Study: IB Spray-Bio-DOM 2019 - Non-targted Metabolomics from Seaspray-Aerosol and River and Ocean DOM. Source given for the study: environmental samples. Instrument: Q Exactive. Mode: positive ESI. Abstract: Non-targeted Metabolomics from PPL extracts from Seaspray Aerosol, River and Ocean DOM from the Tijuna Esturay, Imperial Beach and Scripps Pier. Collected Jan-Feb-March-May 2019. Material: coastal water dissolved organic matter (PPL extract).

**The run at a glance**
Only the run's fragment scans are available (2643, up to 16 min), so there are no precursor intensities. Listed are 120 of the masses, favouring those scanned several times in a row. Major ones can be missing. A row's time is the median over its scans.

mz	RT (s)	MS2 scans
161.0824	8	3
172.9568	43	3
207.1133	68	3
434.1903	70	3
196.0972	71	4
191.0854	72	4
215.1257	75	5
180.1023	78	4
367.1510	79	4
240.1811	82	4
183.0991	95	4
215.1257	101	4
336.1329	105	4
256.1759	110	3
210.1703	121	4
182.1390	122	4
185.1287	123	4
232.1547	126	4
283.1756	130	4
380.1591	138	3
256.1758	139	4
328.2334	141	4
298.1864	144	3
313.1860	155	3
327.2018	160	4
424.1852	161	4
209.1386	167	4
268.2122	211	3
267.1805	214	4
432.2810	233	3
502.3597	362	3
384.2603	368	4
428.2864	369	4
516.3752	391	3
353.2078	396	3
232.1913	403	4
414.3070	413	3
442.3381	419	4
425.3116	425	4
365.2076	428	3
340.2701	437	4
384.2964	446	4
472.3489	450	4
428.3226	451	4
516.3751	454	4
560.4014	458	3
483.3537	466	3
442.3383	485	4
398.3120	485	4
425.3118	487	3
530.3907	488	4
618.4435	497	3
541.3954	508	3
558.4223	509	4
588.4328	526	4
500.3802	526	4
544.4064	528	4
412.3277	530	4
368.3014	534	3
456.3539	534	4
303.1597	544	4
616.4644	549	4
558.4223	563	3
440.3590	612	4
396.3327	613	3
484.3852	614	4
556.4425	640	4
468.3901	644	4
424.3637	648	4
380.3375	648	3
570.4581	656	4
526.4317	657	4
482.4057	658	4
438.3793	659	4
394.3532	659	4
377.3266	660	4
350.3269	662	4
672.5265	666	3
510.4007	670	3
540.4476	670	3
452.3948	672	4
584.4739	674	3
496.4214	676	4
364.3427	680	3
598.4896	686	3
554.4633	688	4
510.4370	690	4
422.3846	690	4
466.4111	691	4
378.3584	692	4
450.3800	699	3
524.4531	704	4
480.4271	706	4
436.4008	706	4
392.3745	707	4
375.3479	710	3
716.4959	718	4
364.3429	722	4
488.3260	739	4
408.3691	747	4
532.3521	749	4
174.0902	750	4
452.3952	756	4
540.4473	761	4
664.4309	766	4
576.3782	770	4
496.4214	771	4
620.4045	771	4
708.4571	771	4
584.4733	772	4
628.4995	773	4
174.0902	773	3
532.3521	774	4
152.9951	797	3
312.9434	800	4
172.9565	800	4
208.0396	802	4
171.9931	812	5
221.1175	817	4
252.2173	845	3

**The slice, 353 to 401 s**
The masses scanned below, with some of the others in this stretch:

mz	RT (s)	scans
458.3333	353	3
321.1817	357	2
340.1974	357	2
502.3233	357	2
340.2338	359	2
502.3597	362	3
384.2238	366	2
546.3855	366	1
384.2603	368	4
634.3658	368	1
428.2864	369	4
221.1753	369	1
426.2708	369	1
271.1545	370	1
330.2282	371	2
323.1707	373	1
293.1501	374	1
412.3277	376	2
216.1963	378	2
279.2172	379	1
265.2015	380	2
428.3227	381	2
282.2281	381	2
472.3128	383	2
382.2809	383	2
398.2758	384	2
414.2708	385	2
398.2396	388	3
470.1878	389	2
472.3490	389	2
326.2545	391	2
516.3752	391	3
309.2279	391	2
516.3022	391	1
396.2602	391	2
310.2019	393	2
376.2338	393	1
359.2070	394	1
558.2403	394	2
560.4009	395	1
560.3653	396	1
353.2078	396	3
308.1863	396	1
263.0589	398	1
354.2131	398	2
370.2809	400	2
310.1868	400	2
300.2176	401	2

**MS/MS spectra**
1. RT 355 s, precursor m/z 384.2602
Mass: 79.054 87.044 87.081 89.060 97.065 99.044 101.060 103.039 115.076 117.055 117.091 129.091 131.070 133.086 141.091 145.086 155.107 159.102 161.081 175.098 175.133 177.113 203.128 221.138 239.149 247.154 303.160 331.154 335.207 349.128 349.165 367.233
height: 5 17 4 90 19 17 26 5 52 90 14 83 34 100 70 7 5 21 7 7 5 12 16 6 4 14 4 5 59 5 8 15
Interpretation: Likely formula C17H34O8 ([M+NH4]+, ion C17H38NO8+).
Peak assignments: m/z 79.054 C6H7+ | m/z 87.044 C4H7O2+ | m/z 87.081 C5H11O+ | m/z 89.060 C4H9O2+ | m/z 97.065 C6H9O+ | m/z 99.044 C5H7O2+ | m/z 101.060 C5H9O2+ | m/z 103.039 C4H7O3+ | m/z 115.076 C6H11O2+ | m/z 117.055 C5H9O3+ | m/z 117.091 C6H13O2+ | m/z 129.091 C7H13O2+ | m/z 131.070 C6H11O3+ | m/z 141.091 C8H13O2+ | m/z 145.086 C7H13O3+ | m/z 155.107 C9H15O2+ | m/z 159.102 C8H15O3+ | m/z 161.081 C7H13O4+ | m/z 175.098 C8H15O4+ | m/z 175.133 C9H19O3+ | m/z 177.113 C8H17O4+ | m/z 203.128 C10H19O4+ | m/z 221.138 C10H21O5+ | m/z 239.149 C10H23O6+ | m/z 335.207 C16H31O7+ | m/z 367.233 C17H35O8+

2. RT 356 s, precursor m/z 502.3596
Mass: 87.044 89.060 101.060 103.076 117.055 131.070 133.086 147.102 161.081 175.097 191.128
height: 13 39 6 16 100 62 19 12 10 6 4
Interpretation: Likely formula C23H48O10 ([M+NH4]+, ion C23H52NO10+). This scan alone may not settle the call.
Structure candidates for C23H48O10 [M+NH4]+, most likely first: CC(CO)OCC(C)OCC(C)OCC(C)OCC(C)OCCOCCOCCOCCO (in silico) 0.07 | CC(O)COC(C)COC(C)COC(C)COC(C)COCCOCCOCCOCCO (in silico) 0.07 | other 0.86
Peak assignments: m/z 87.044 C4H7O2+ | m/z 89.060 C4H9O2+ | m/z 101.060 C5H9O2+ | m/z 103.076 C5H11O2+ | m/z 117.055 C5H9O3+ | m/z 131.070 C6H11O3+ | m/z 147.102 C7H15O3+ | m/z 161.081 C7H13O4+ | m/z 175.097 C8H15O4+ | m/z 191.128 C9H19O4+

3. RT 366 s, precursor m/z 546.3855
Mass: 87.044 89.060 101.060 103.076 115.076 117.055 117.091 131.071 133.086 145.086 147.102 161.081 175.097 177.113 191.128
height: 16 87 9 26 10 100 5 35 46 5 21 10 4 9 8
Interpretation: Likely formula C25H52O11 ([M+NH4]+, ion C25H56NO11+). Class: Organooxygen compounds.
Peak assignments: m/z 87.044 C4H7O2+ | m/z 89.060 C4H9O2+ | m/z 101.060 C5H9O2+ | m/z 103.076 C5H11O2+ | m/z 115.076 C6H11O2+ | m/z 117.055 C5H9O3+ | m/z 117.091 C6H13O2+ | m/z 131.071 C6H11O3+ | m/z 145.086 C7H13O3+ | m/z 147.102 C7H15O3+ | m/z 161.081 C7H13O4+ | m/z 175.097 C8H15O4+ | m/z 177.113 C8H17O4+ | m/z 191.128 C9H19O4+

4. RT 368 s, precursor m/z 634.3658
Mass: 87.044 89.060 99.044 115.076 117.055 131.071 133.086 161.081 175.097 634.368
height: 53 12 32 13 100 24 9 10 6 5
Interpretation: Likely formula C27H52O15 ([M+NH4]+, ion C27H56NO15+). Class: Carboxylic acids and derivatives.
Structure candidates for C27H52O15 [M+NH4]+, most likely first: COC(=O)CCOCCOCCOCCOCCOCCOCCOCCOCCOCCOCCOCCC(=O)O 0.23 | COC(=O)CCOCCOCCOCCOCCOCCOCCOCCOCCOCCOCCOCC(=O)OC 0.20 | CC(=O)OCCOCCOCCOCCOCCOCCOCCOCCOCCOCCOCCOCCC(=O)O 0.06 | other 0.51
Peak assignments: m/z 87.044 C4H7O2+ | m/z 89.060 C4H9O2+ | m/z 99.044 C5H7O2+ | m/z 115.076 C6H11O2+ | m/z 117.055 C5H9O3+ | m/z 131.071 C6H11O3+ | m/z 161.081 C7H13O4+ | m/z 175.097 C8H15O4+ | m/z 634.368 precursor

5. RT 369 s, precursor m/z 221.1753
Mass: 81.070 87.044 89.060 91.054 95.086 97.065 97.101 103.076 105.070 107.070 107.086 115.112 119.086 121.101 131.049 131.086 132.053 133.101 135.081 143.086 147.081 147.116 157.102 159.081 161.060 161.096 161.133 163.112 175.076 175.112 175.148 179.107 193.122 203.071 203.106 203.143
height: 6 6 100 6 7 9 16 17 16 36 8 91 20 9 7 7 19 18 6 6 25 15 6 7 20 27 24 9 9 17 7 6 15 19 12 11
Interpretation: Likely formula C11H24O4 ([M+H]+, ion C11H25O4+).
Peak assignments: m/z 81.070 C6H9+ | m/z 87.044 C4H7O2+ | m/z 89.060 C4H9O2+ | m/z 91.054 C7H7+ | m/z 95.086 C7H11+ | m/z 97.065 C6H9O+ | m/z 97.101 C7H13+ | m/z 103.076 C5H11O2+ | m/z 105.070 C8H9+ | m/z 107.070 C4H11O3+ | m/z 107.086 C8H11+ | m/z 115.112 C7H15O+ | m/z 119.086 C9H11+ | m/z 121.101 C9H13+

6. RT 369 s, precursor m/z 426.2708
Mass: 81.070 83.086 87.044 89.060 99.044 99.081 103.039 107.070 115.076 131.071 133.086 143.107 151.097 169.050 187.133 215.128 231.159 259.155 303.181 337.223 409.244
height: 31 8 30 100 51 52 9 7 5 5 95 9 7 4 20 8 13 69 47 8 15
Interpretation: Likely formula C19H36O9 ([M+NH4]+, ion C19H40NO9+).
Peak assignments: m/z 81.070 C6H9+ | m/z 83.086 C6H11+ | m/z 87.044 C4H7O2+ | m/z 89.060 C4H9O2+ | m/z 99.044 C5H7O2+ | m/z 99.081 C6H11O+ | m/z 103.039 C4H7O3+ | m/z 107.070 C4H11O3+ | m/z 115.076 C6H11O2+ | m/z 131.071 C6H11O3+ | m/z 143.107 C8H15O2+ | m/z 151.097 C6H15O4+ | m/z 169.050 C8H9O4+ | m/z 187.133 C10H19O3+ | m/z 215.128 C11H19O4+ | m/z 231.159 C12H23O4+ | m/z 337.223 C16H33O7+ | m/z 409.244 C19H37O9+

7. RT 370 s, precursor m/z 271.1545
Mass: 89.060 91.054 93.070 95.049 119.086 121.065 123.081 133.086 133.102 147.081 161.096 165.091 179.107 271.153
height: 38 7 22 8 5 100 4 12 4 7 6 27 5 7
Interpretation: Ion formula C14H23O5+; adduct and structure open.
Peak assignments: m/z 89.060 C4H9O2+ | m/z 91.054 C7H7+ | m/z 93.070 C7H9+ | m/z 95.049 C6H7O+ | m/z 119.086 C9H11+ | m/z 121.065 C8H9O+ | m/z 123.081 C8H11O+ | m/z 147.081 C10H11O+ | m/z 161.096 C11H13O+ | m/z 165.091 C10H13O2+ | m/z 179.107 C11H15O2+ | m/z 271.153 precursor

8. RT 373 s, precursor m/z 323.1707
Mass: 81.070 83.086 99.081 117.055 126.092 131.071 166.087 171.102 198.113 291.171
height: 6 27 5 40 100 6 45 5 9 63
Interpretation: Small ions: 171.102 C9H15O3+, 166.087 C9H12NO2+, 131.071 C6H11O3+, 126.092 C7H12NO+, 117.055 C5H9O3+, 99.081 C6H11O+, 83.086 C6H11+, 81.070 C6H9+.

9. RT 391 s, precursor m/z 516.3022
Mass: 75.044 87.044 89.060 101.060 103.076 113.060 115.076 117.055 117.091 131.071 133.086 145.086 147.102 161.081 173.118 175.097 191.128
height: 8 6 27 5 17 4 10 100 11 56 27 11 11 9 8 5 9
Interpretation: Likely formula C22H42O12 ([M+NH4]+, ion C22H46NO12+).
Peak assignments: m/z 75.044 C3H7O2+ | m/z 87.044 C4H7O2+ | m/z 89.060 C4H9O2+ | m/z 101.060 C5H9O2+ | m/z 103.076 C5H11O2+ | m/z 113.060 C6H9O2+ | m/z 115.076 C6H11O2+ | m/z 117.055 C5H9O3+ | m/z 117.091 C6H13O2+ | m/z 131.071 C6H11O3+ | m/z 145.086 C7H13O3+ | m/z 147.102 C7H15O3+ | m/z 161.081 C7H13O4+ | m/z 173.118 C9H17O3+ | m/z 175.097 C8H15O4+ | m/z 191.128 C9H19O4+

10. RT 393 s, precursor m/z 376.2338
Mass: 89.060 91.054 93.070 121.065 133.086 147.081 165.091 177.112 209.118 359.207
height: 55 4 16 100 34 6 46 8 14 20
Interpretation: Likely OCCOCCOCCOCCOCCOCCOc1ccccc1 (C18H30O7, [M+NH4]+).
Structure candidates for C18H30O7 [M+NH4]+, most likely first: OCCOCCOCCOCCOCCOCCOc1ccccc1 0.78 | other 0.22
Peak assignments: m/z 89.060 C4H9O2+ from *CCOCCO | m/z 91.054 C7H7+ | m/z 93.070 C7H9+ | m/z 121.065 C8H9O+ from *CCOc1ccccc1 | m/z 147.081 C10H11O+ | m/z 165.091 C10H13O2+ from *CCOCCOc1ccccc1 | m/z 177.112 C8H17O4+ from *CCOCCOCCOCCO | m/z 359.207 C18H31O7+

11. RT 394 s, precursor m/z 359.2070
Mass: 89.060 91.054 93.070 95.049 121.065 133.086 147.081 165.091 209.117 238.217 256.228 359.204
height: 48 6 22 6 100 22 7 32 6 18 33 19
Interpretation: Appears at about the same time as scan 10, and the two masses fit one molecule, C18H30O7, as [M+NH4]+ there and [M+H]+ here. So this ion is probably C18H31O7+.
Structure candidates for C18H30O7 [M+H]+, most likely first: OCCOCCOCCOCCOCCOCCOc1ccccc1 0.44 | O=C1CCC2C1CC1OCCOCCOCCOCCOCCOC12 0.03 | other 0.53
Peak assignments: m/z 89.060 C4H9O2+ | m/z 91.054 C7H7+ | m/z 93.070 C7H9+ | m/z 95.049 C6H7O+ | m/z 121.065 C8H9O+ | m/z 147.081 C10H11O+ | m/z 165.091 C10H13O2+ | m/z 209.117 C12H17O3+ | m/z 359.204 precursor

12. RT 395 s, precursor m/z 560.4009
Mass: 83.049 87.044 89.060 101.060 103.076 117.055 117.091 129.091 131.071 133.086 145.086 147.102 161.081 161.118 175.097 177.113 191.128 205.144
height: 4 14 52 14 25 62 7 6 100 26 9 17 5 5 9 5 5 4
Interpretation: Likely formula C26H54O11 ([M+NH4]+, ion C26H58NO11+).
Peak assignments: m/z 83.049 C5H7O+ | m/z 87.044 C4H7O2+ | m/z 89.060 C4H9O2+ | m/z 101.060 C5H9O2+ | m/z 103.076 C5H11O2+ | m/z 117.055 C5H9O3+ | m/z 117.091 C6H13O2+ | m/z 129.091 C7H13O2+ | m/z 131.071 C6H11O3+ | m/z 145.086 C7H13O3+ | m/z 147.102 C7H15O3+ | m/z 161.081 C7H13O4+ | m/z 161.118 C8H17O3+ | m/z 175.097 C8H15O4+ | m/z 177.113 C8H17O4+ | m/z 191.128 C9H19O4+ | m/z 205.144 C10H21O4+

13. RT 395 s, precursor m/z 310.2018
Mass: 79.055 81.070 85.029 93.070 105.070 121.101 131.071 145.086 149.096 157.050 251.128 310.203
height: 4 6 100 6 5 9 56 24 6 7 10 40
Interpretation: Lipid: CAR 10:3 (C17H27NO4, [M+H]+).
Peak assignments: m/z 79.055 C6H7+ | m/z 81.070 C6H9+ | m/z 85.029 C4H5O2+ | m/z 93.070 C7H9+ | m/z 105.070 C8H9+ | m/z 121.101 C9H13+ | m/z 131.071 C6H11O3+ | m/z 145.086 C7H13O3+ | m/z 149.096 C10H13O+ | m/z 157.050 C7H9O4+ | m/z 251.128 C14H19O4+ | m/z 310.203 precursor

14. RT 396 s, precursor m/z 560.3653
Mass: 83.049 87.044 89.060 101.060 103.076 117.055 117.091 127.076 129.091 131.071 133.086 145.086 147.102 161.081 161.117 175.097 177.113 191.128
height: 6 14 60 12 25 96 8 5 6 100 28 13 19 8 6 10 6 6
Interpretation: Likely formula C25H50O12 ([M+NH4]+, ion C25H54NO12+).
Structure candidates for C25H50O12 [M+NH4]+, most likely first: COC(=O)CCOCCOCCOCCOCCOCCOCCOCCOCCOCCOC(C)C 0.09 | CCCCOCCOCCOCCOCCOCCOCCOCCOCCOCCOCC(=O)OC 0.06 | CCOCCOCCOCCOCCOCCOCCOCCOCCOCCOCCC(=O)OCC 0.04 | CC(C)(C)OC(=O)CCOCCOCCOCCOCCOCCOCCOCCOCCOCCO 0.04 | other 0.77
Peak assignments: m/z 83.049 C5H7O+ | m/z 87.044 C4H7O2+ | m/z 89.060 C4H9O2+ | m/z 101.060 C5H9O2+ | m/z 103.076 C5H11O2+ | m/z 117.055 C5H9O3+ | m/z 117.091 C6H13O2+ | m/z 127.076 C7H11O2+ | m/z 129.091 C7H13O2+ | m/z 131.071 C6H11O3+ | m/z 145.086 C7H13O3+ | m/z 147.102 C7H15O3+ | m/z 161.081 C7H13O4+ | m/z 161.117 C8H17O3+ | m/z 175.097 C8H15O4+ | m/z 177.113 C8H17O4+ | m/z 191.128 C9H19O4+

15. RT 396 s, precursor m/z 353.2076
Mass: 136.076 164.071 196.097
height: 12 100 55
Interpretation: Ion formula probably C18H29N2O5+.
Peak assignments: m/z 136.076 C8H10NO+ | m/z 164.071 C9H10NO2+ | m/z 196.097 C10H14NO3+

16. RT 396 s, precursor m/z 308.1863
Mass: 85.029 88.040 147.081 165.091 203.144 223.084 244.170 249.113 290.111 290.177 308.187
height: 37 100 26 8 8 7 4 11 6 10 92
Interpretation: Ion formula C17H26NO4+; adduct and structure open.
Peak assignments: m/z 85.029 C4H5O2+ | m/z 88.040 C3H6NO2+ | m/z 147.081 C10H11O+ | m/z 165.091 C10H13O2+ | m/z 203.144 C14H19O+ | m/z 244.170 C16H22NO+ | m/z 249.113 C14H17O4+ | m/z 308.187 precursor

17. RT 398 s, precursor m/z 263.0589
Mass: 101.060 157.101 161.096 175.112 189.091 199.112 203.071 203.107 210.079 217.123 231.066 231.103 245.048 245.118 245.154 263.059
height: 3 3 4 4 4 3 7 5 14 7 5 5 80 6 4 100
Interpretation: Clonixin, Cc1c(Cl)cccc1Nc1ncccc1C(=O)O or a close isomer (C13H11ClN2O2, [M+H]+).
Structure candidates for C13H11ClN2O2 [M+H]+, most likely first: Clonixin, Cc1c(Cl)cccc1Nc1ncccc1C(=O)O 0.49 | other 0.51
Peak assignments: m/z 101.060 C5H9O2+ | m/z 210.079 C13H10N2O+• | m/z 245.048 C13H10ClN2O+ | m/z 263.059 precursor

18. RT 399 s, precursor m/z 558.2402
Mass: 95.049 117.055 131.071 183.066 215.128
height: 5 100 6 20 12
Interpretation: Precursor ion composition C22H40NO15+; no structure assigned.
Peak assignments: m/z 95.049 C6H7O+ | m/z 117.055 C5H9O3+ | m/z 131.071 C6H11O3+ | m/z 183.066 C9H11O4+ | m/z 215.128 C11H19O4+

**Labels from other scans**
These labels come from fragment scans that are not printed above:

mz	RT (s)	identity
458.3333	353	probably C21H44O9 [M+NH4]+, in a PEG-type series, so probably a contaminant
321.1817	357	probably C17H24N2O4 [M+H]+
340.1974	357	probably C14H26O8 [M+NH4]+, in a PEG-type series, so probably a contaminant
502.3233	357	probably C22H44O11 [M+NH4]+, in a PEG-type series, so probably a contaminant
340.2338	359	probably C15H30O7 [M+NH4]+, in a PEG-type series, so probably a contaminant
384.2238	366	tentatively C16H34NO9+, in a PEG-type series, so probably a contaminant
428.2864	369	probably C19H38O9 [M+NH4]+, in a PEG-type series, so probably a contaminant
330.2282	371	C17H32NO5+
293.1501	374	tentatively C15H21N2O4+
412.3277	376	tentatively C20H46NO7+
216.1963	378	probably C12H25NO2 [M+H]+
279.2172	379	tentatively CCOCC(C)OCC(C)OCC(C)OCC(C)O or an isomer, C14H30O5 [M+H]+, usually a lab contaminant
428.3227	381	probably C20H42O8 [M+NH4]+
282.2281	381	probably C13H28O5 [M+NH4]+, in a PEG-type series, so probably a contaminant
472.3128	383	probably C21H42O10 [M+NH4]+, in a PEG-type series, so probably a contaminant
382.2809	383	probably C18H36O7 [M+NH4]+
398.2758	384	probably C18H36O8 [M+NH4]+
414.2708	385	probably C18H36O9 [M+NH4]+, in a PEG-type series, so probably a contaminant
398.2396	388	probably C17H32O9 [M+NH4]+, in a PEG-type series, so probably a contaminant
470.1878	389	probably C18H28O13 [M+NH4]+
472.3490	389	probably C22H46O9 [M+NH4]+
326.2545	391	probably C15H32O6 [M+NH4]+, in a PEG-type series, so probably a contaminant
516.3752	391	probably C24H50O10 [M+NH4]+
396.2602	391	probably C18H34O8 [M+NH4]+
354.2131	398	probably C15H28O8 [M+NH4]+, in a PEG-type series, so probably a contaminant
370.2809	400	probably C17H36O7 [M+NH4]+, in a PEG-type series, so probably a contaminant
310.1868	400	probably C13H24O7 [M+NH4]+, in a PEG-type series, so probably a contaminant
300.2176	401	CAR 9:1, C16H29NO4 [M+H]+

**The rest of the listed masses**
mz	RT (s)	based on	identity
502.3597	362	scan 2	probably C23H48O10 [M+NH4]+, in a PEG-type series, so probably a contaminant
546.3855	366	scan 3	probably C25H52O11 [M+NH4]+, in a PEG-type series, so probably a contaminant
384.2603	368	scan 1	probably C17H34O8 [M+NH4]+, in a PEG-type series, so probably a contaminant
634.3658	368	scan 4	probably C27H52O15 [M+NH4]+, in a PEG-type series, so probably a contaminant
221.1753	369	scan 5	probably C11H24O4 [M+H]+
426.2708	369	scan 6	probably C19H36O9 [M+NH4]+, in a PEG-type series, so probably a contaminant
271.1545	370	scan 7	C14H23O5+
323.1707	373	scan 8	unlabelled
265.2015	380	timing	probably [M+H]+ of the molecule that gives 282.2281 (C13H28O5), in a PEG-type series, so probably a contaminant
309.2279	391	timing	probably [M+H]+ of the molecule that gives 326.2545 (C15H32O6), in a PEG-type series, so probably a contaminant
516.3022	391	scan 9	probably C22H42O12 [M+NH4]+, in a PEG-type series, so probably a contaminant
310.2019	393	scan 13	CAR 10:3, C17H27NO4 [M+H]+
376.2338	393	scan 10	likely OCCOCCOCCOCCOCCOCCOc1ccccc1, C18H30O7 [M+NH4]+, usually a lab contaminant
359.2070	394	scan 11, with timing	probably [M+H]+ of the molecule that gives 376.2338 (likely OCCOCCOCCOCCOCCOCCOc1ccccc1), usually a lab contaminant
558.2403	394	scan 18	C22H40NO15+
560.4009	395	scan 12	probably C26H54O11 [M+NH4]+
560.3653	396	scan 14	probably C25H50O12 [M+NH4]+, in a PEG-type series, so probably a contaminant
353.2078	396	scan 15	tentatively C18H29N2O5+
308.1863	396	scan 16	C17H26NO4+
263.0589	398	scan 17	Clonixin or an isomer, C13H11ClN2O2 [M+H]+

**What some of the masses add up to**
- At 381 s, 2 masses probably come from one molecule, C13H28O5, in a PEG-type series, so probably a contaminant: 282.2281 [M+NH4]+ and 265.2015 [M+H]+.
- At 391 s, 2 masses probably come from one molecule, C15H32O6, in a PEG-type series, so probably a contaminant: 326.2545 [M+NH4]+ and 309.2279 [M+H]+.
- At 393 s, 2 masses probably come from one molecule, likely OCCOCCOCCOCCOCCOCCOc1ccccc1 (C18H30O7), usually a lab contaminant: 376.2338 [M+NH4]+ and 359.2070 [M+H]+.